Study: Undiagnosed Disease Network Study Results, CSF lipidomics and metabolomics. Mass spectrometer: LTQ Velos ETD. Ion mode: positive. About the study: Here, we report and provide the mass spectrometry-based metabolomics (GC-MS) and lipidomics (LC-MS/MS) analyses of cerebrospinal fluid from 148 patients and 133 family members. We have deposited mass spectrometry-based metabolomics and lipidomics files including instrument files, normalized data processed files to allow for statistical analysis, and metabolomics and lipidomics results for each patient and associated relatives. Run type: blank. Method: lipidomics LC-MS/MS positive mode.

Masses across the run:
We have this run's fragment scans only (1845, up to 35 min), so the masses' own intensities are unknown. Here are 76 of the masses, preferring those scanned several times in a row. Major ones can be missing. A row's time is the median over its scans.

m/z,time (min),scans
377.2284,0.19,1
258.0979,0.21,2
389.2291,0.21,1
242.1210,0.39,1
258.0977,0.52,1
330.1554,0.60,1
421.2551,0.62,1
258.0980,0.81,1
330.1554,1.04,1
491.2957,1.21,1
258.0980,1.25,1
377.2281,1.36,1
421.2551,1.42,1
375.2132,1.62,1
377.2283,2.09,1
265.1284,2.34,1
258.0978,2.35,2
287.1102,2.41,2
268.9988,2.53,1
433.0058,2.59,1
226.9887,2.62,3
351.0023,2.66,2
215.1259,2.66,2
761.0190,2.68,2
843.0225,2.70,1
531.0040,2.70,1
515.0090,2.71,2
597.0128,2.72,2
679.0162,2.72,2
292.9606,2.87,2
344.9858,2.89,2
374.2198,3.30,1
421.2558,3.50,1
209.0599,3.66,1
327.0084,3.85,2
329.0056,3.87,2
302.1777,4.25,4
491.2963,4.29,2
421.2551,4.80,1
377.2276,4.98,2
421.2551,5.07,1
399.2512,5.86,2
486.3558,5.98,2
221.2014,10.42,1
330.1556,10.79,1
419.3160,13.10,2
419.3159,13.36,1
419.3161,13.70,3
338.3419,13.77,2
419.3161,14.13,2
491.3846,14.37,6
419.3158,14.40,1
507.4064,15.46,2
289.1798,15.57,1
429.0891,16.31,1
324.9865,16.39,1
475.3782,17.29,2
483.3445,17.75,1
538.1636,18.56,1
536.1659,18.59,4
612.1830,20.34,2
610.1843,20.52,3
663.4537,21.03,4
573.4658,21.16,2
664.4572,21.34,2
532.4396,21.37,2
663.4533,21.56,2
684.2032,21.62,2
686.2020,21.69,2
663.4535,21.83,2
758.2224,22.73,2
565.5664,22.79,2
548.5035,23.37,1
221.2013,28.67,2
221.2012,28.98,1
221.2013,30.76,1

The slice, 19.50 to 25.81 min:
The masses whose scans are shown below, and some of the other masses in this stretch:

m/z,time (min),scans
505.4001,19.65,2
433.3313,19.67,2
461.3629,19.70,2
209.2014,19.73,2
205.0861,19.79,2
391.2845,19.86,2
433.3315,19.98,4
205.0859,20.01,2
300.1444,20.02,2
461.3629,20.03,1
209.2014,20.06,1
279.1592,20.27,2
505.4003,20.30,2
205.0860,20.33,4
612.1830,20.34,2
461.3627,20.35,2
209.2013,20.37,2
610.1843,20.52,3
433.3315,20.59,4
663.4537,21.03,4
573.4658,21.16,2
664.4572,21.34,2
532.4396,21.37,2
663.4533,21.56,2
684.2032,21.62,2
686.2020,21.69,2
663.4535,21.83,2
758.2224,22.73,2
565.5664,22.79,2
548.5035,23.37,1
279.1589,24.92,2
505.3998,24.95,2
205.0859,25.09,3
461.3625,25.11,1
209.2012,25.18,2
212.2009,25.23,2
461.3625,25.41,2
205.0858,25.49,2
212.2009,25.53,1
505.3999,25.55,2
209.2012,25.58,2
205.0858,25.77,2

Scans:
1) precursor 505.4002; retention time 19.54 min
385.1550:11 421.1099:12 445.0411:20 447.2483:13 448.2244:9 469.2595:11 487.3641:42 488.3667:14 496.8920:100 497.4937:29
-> Best ion formula, uncertain: C30H53N2O4+. This scan alone may not settle the call.

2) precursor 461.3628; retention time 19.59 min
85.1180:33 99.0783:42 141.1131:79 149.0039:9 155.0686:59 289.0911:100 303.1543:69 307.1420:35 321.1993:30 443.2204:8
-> Best ion formula, uncertain: C29H49O4+. This scan alone may not settle the call. Some main peaks are unassigned, so the spectrum may be mixed.

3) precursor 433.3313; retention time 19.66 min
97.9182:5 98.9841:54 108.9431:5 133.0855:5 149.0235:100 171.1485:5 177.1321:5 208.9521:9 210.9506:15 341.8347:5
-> Best ion formula, uncertain: C27H45O4+.
Annotated peaks: 149.0235 = C8H5O3+
Ranked candidates for C27H44O4 [M+H]+: 0.16 2-O-decyl 1-O-nonyl benzene-1,2-dicarboxylate, CCCCCCCCCCOC(=O)c1ccccc1C(=O)OCCCCCCCCC; 0.84 other

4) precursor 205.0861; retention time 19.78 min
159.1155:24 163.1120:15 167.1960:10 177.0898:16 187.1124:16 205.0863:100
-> Ion formula C12H13O3+; adduct and structure open. This scan alone may not settle the call.

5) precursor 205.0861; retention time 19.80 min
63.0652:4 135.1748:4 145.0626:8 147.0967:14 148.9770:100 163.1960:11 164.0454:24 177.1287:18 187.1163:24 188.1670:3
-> Ion formula C12H13O3+; adduct and structure open. This scan alone may not settle the call. Some main peaks are unassigned, so the spectrum may be mixed.

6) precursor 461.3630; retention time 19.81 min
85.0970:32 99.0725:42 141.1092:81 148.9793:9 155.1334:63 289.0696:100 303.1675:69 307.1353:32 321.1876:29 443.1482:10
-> Ion formula C29H49O4+; adduct and structure open. This scan alone may not settle the call. Some main peaks are unassigned, so the spectrum may be mixed.

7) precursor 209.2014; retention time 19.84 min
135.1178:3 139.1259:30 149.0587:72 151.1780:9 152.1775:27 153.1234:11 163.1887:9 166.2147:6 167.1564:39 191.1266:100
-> Ion formula C13H25N2+; adduct and structure open. This scan alone may not settle the call. Some main peaks are unassigned, so the spectrum may be mixed.

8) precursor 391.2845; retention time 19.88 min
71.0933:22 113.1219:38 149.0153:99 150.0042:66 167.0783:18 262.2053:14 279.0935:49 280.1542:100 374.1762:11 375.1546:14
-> Best ion formula, uncertain: C24H39O4+. This scan alone may not settle the call. Some main peaks are unassigned, so the spectrum may be mixed.

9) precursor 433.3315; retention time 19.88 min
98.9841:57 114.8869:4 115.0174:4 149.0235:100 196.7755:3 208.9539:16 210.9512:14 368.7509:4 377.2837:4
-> Best ion formula, uncertain: C27H45O4+.
Annotated peaks: 149.0235 = C8H5O3+
Ranked candidates for C27H44O4 [M+H]+: 0.16 2-O-decyl 1-O-nonyl benzene-1,2-dicarboxylate, CCCCCCCCCCOC(=O)c1ccccc1C(=O)OCCCCCCCCC; 0.84 other

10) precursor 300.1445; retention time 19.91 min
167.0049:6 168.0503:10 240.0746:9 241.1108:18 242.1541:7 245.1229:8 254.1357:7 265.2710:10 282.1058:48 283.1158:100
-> Formula candidates: C18H22NOS+, score 0.15.

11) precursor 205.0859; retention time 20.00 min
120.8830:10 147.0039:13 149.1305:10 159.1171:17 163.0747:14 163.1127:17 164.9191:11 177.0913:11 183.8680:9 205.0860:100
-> Best ion formula, uncertain: C12H13O3+. This scan alone may not settle the call.

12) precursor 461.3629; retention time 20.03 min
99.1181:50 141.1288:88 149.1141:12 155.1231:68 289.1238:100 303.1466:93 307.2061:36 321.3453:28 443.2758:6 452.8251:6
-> Ion formula C29H49O4+; adduct and structure open. This scan alone may not settle the call. Some main peaks are unassigned, so the spectrum may be mixed.

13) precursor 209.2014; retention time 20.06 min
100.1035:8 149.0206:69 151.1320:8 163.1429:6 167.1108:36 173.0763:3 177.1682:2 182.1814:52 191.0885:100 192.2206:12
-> Ion formula C13H25N2+; adduct and structure open. This scan alone may not settle the call. Some main peaks are unassigned, so the spectrum may be mixed.

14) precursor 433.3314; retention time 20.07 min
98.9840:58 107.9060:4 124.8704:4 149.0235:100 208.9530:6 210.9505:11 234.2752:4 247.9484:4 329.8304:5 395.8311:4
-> Best ion formula, uncertain: C27H45O4+.
Annotated peaks: 149.0235 = C8H5O3+
Ranked candidates for C27H44O4 [M+H]+: 0.16 2-O-decyl 1-O-nonyl benzene-1,2-dicarboxylate, CCCCCCCCCCOC(=O)c1ccccc1C(=O)OCCCCCCCCC; 0.84 other

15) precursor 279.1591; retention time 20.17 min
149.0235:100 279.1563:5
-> Likely formula C16H22O4 ([M+H]+, ion C16H23O4+).
Annotated peaks: 279.1563 = precursor; 149.0235 = C8H5O3+ (loss of C8H18O)
Ranked candidates for C16H22O4 [M+H]+: 0.26 Diisobutyl phthalate, CC(C)COC(=O)c1ccccc1C(=O)OCC(C)C; 0.05 Dibutyl phthalate, CCCCOC(=O)c1ccccc1C(=O)OCCCC; 0.05 Octyl hydrogen phthalate, CCCCCCCCOC(=O)c1ccccc1C(=O)O; 0.64 other

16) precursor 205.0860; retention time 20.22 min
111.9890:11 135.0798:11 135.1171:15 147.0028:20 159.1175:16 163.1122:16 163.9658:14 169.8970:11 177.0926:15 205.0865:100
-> Best ion formula, uncertain: C12H13O3+. This scan alone may not settle the call.

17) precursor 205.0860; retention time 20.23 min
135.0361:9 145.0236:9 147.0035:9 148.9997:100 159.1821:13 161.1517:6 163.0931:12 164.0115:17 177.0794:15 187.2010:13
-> Ion formula C12H13O3+; adduct and structure open. This scan alone may not settle the call. Some main peaks are unassigned, so the spectrum may be mixed.

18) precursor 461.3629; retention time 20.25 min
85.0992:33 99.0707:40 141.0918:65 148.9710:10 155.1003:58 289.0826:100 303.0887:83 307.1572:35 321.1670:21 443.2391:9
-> Best ion formula, uncertain: C29H49O4+. This scan alone may not settle the call. Some main peaks are unassigned, so the spectrum may be mixed.

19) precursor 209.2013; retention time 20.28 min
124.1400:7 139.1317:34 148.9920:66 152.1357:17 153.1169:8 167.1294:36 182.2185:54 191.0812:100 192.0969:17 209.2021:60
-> Ion formula C13H25N2+; adduct and structure open. This scan alone may not settle the call. Some main peaks are unassigned, so the spectrum may be mixed.

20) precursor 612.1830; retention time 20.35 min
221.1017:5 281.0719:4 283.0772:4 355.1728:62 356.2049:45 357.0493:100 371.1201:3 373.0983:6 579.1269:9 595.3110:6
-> Reads as siloxane background ion. This scan alone may not settle the call.

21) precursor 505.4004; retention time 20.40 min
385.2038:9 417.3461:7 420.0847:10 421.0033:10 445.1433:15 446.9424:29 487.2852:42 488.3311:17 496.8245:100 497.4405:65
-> Best ion formula, uncertain: C30H53N2O4+. This scan alone may not settle the call. Some main peaks are unassigned, so the spectrum may be mixed.

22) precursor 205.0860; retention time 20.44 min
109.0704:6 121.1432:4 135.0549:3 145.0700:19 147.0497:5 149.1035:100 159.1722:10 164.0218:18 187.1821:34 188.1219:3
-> Ion formula C12H13O3+; adduct and structure open. This scan alone may not settle the call. Some main peaks are unassigned, so the spectrum may be mixed.

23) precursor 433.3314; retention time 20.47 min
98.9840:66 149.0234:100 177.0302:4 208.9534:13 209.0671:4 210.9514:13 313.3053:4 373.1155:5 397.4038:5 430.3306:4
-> Best ion formula, uncertain: C27H45O4+.
Annotated peaks: 149.0234 = C8H5O3+
Ranked candidates for C27H44O4 [M+H]+: 0.16 2-O-decyl 1-O-nonyl benzene-1,2-dicarboxylate, CCCCCCCCCCOC(=O)c1ccccc1C(=O)OCCCCCCCCC; 0.84 other

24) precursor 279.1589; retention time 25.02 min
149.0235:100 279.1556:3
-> Likely formula C16H22O4 ([M+H]+, ion C16H23O4+). Likely class: Benzene and substituted derivatives.
Annotated peaks: 149.0235 = C8H5O3+ (loss of C8H18O)
Ranked candidates for C16H22O4 [M+H]+: 0.26 Dibutyl phthalate, CCCCOC(=O)c1ccccc1C(=O)OCCCC; 0.05 Diisobutyl phthalate, CC(C)COC(=O)c1ccccc1C(=O)OCC(C)C; 0.05 Octyl hydrogen phthalate, CCCCCCCCOC(=O)c1ccccc1C(=O)O; 0.64 other

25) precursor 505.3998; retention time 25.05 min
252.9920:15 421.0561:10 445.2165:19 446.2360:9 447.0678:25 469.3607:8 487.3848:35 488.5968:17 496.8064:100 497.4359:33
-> Best ion formula, uncertain: C30H53N2O4+. This scan alone may not settle the call. Some main peaks are unassigned, so the spectrum may be mixed.

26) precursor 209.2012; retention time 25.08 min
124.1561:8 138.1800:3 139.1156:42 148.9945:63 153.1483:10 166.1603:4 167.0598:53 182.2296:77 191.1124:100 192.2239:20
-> Ion formula C13H25N2+; adduct and structure open. This scan alone may not settle the call. Some main peaks are unassigned, so the spectrum may be mixed.

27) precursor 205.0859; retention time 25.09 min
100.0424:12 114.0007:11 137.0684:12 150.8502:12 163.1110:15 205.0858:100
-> Ion formula C12H13O3+; adduct and structure open. This scan alone may not settle the call.

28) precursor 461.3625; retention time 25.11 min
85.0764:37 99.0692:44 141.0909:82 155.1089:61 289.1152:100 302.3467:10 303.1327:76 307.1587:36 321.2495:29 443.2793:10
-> Best ion formula, uncertain: C29H49O4+. This scan alone may not settle the call. Some main peaks are unassigned, so the spectrum may be mixed.

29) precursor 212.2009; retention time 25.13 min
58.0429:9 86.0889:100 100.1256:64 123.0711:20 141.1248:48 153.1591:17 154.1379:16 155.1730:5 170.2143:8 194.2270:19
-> Best ion formula, uncertain: C13H26NO+. This scan alone may not settle the call. Some main peaks are unassigned, so the spectrum may be mixed.

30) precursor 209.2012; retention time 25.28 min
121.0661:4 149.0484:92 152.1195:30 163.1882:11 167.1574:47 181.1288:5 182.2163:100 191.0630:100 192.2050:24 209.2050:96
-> Ion formula C13H25N2+; adduct and structure open. This scan alone may not settle the call. Some main peaks are unassigned, so the spectrum may be mixed.

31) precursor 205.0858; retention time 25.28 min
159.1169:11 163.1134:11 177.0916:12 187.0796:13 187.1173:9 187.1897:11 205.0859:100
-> Best ion formula, uncertain: C12H13O3+. This scan alone may not settle the call.

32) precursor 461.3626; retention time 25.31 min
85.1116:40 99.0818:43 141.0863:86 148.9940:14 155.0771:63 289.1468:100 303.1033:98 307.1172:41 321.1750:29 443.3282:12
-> Ion formula C29H49O4+; adduct and structure open. This scan alone may not settle the call. Some main peaks are unassigned, so the spectrum may be mixed.

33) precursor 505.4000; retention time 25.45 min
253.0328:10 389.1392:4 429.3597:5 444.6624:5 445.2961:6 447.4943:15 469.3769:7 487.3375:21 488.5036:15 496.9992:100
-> Best ion formula, uncertain: C30H53N2O4+. This scan alone may not settle the call. Some main peaks are unassigned, so the spectrum may be mixed.

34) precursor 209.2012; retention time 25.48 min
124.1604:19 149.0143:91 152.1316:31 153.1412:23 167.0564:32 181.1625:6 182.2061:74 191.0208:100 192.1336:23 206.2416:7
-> Ion formula C13H25N2+; adduct and structure open. This scan alone may not settle the call. Some main peaks are unassigned, so the spectrum may be mixed.

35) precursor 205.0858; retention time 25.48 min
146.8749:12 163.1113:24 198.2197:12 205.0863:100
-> Best ion formula, uncertain: C12H13O3+. This scan alone may not settle the call.

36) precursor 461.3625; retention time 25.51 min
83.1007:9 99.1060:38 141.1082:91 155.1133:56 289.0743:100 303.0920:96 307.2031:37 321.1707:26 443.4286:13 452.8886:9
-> Ion formula C29H49O4+; adduct and structure open. This scan alone may not settle the call. Some main peaks are unassigned, so the spectrum may be mixed.

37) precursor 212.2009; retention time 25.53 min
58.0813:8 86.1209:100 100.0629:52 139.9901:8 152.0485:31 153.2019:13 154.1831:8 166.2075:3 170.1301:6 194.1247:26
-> Best ion formula, uncertain: C13H26NO+. This scan alone may not settle the call. Some main peaks are unassigned, so the spectrum may be mixed.

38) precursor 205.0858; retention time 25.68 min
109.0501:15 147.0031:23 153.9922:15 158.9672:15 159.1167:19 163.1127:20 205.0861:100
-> Best ion formula, uncertain: C12H13O3+. This scan alone may not settle the call.

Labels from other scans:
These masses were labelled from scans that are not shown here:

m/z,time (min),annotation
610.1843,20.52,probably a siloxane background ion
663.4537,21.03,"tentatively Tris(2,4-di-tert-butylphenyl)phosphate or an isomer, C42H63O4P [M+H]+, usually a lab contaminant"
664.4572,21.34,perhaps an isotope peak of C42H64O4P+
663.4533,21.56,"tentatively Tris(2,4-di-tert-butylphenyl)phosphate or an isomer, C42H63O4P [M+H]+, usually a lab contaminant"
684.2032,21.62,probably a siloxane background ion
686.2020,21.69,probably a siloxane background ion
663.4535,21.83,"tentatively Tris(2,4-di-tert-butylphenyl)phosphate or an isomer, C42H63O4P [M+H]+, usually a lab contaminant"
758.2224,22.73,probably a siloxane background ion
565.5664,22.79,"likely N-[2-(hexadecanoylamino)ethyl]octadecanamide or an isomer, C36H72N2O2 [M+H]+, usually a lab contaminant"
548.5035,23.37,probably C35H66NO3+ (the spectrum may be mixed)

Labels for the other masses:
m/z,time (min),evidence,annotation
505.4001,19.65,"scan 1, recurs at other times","tentatively C30H53N2O4+ (perhaps background, or a peak's tail)"
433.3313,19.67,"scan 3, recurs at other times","tentatively C27H45O4+ (perhaps background, or a peak's tail)"
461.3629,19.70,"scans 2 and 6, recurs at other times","tentatively C29H49O4+ (the spectrum may be mixed) (perhaps background, or a peak's tail)"
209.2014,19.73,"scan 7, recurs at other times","probably C13H25N2+ (the spectrum may be mixed) (perhaps background, or a peak's tail)"
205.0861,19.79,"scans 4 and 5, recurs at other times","probably C12H13O3+ (perhaps background, or a peak's tail)"
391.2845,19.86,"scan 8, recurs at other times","tentatively C24H39O4+ (the spectrum may be mixed) (perhaps background, or a peak's tail)"
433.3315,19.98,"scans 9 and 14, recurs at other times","tentatively C27H45O4+ (perhaps background, or a peak's tail)"
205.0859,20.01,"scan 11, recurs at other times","tentatively C12H13O3+ (perhaps background, or a peak's tail)"
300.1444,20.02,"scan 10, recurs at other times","unknown (perhaps background, or a peak's tail)"
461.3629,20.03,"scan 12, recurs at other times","probably C29H49O4+ (the spectrum may be mixed) (perhaps background, or a peak's tail)"
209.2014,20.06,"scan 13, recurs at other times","probably C13H25N2+ (the spectrum may be mixed) (perhaps background, or a peak's tail)"
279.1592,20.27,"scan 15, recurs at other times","probably C16H22O4 [M+H]+ (perhaps background, or a peak's tail)"
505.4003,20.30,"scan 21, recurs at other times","tentatively C30H53N2O4+ (the spectrum may be mixed) (perhaps background, or a peak's tail)"
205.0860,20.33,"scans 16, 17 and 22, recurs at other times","tentatively C12H13O3+ (perhaps background, or a peak's tail)"
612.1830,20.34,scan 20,probably a siloxane background ion
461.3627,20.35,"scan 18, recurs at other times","tentatively C29H49O4+ (the spectrum may be mixed) (perhaps background, or a peak's tail)"
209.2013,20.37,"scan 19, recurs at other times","probably C13H25N2+ (the spectrum may be mixed) (perhaps background, or a peak's tail)"
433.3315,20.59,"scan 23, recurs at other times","tentatively C27H45O4+ (perhaps background, or a peak's tail)"
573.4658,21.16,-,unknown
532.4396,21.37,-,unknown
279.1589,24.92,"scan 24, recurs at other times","probably C16H22O4 [M+H]+ (perhaps background, or a peak's tail)"
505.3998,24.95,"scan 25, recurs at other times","tentatively C30H53N2O4+ (the spectrum may be mixed) (perhaps background, or a peak's tail)"
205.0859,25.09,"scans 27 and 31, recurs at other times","probably C12H13O3+ (perhaps background, or a peak's tail)"
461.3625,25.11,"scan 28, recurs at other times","tentatively C29H49O4+ (the spectrum may be mixed) (perhaps background, or a peak's tail)"
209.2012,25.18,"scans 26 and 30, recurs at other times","probably C13H25N2+ (the spectrum may be mixed) (perhaps background, or a peak's tail)"
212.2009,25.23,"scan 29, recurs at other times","tentatively C13H26NO+ (the spectrum may be mixed) (perhaps background, or a peak's tail)"
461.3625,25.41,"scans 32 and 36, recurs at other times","probably C29H49O4+ (the spectrum may be mixed) (perhaps background, or a peak's tail)"
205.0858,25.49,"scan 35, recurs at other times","tentatively C12H13O3+ (perhaps background, or a peak's tail)"
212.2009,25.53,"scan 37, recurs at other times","tentatively C13H26NO+ (the spectrum may be mixed) (perhaps background, or a peak's tail)"
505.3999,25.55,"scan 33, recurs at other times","tentatively C30H53N2O4+ (the spectrum may be mixed) (perhaps background, or a peak's tail)"
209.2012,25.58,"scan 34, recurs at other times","probably C13H25N2+ (the spectrum may be mixed) (perhaps background, or a peak's tail)"
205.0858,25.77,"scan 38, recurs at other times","tentatively C12H13O3+ (perhaps background, or a peak's tail)"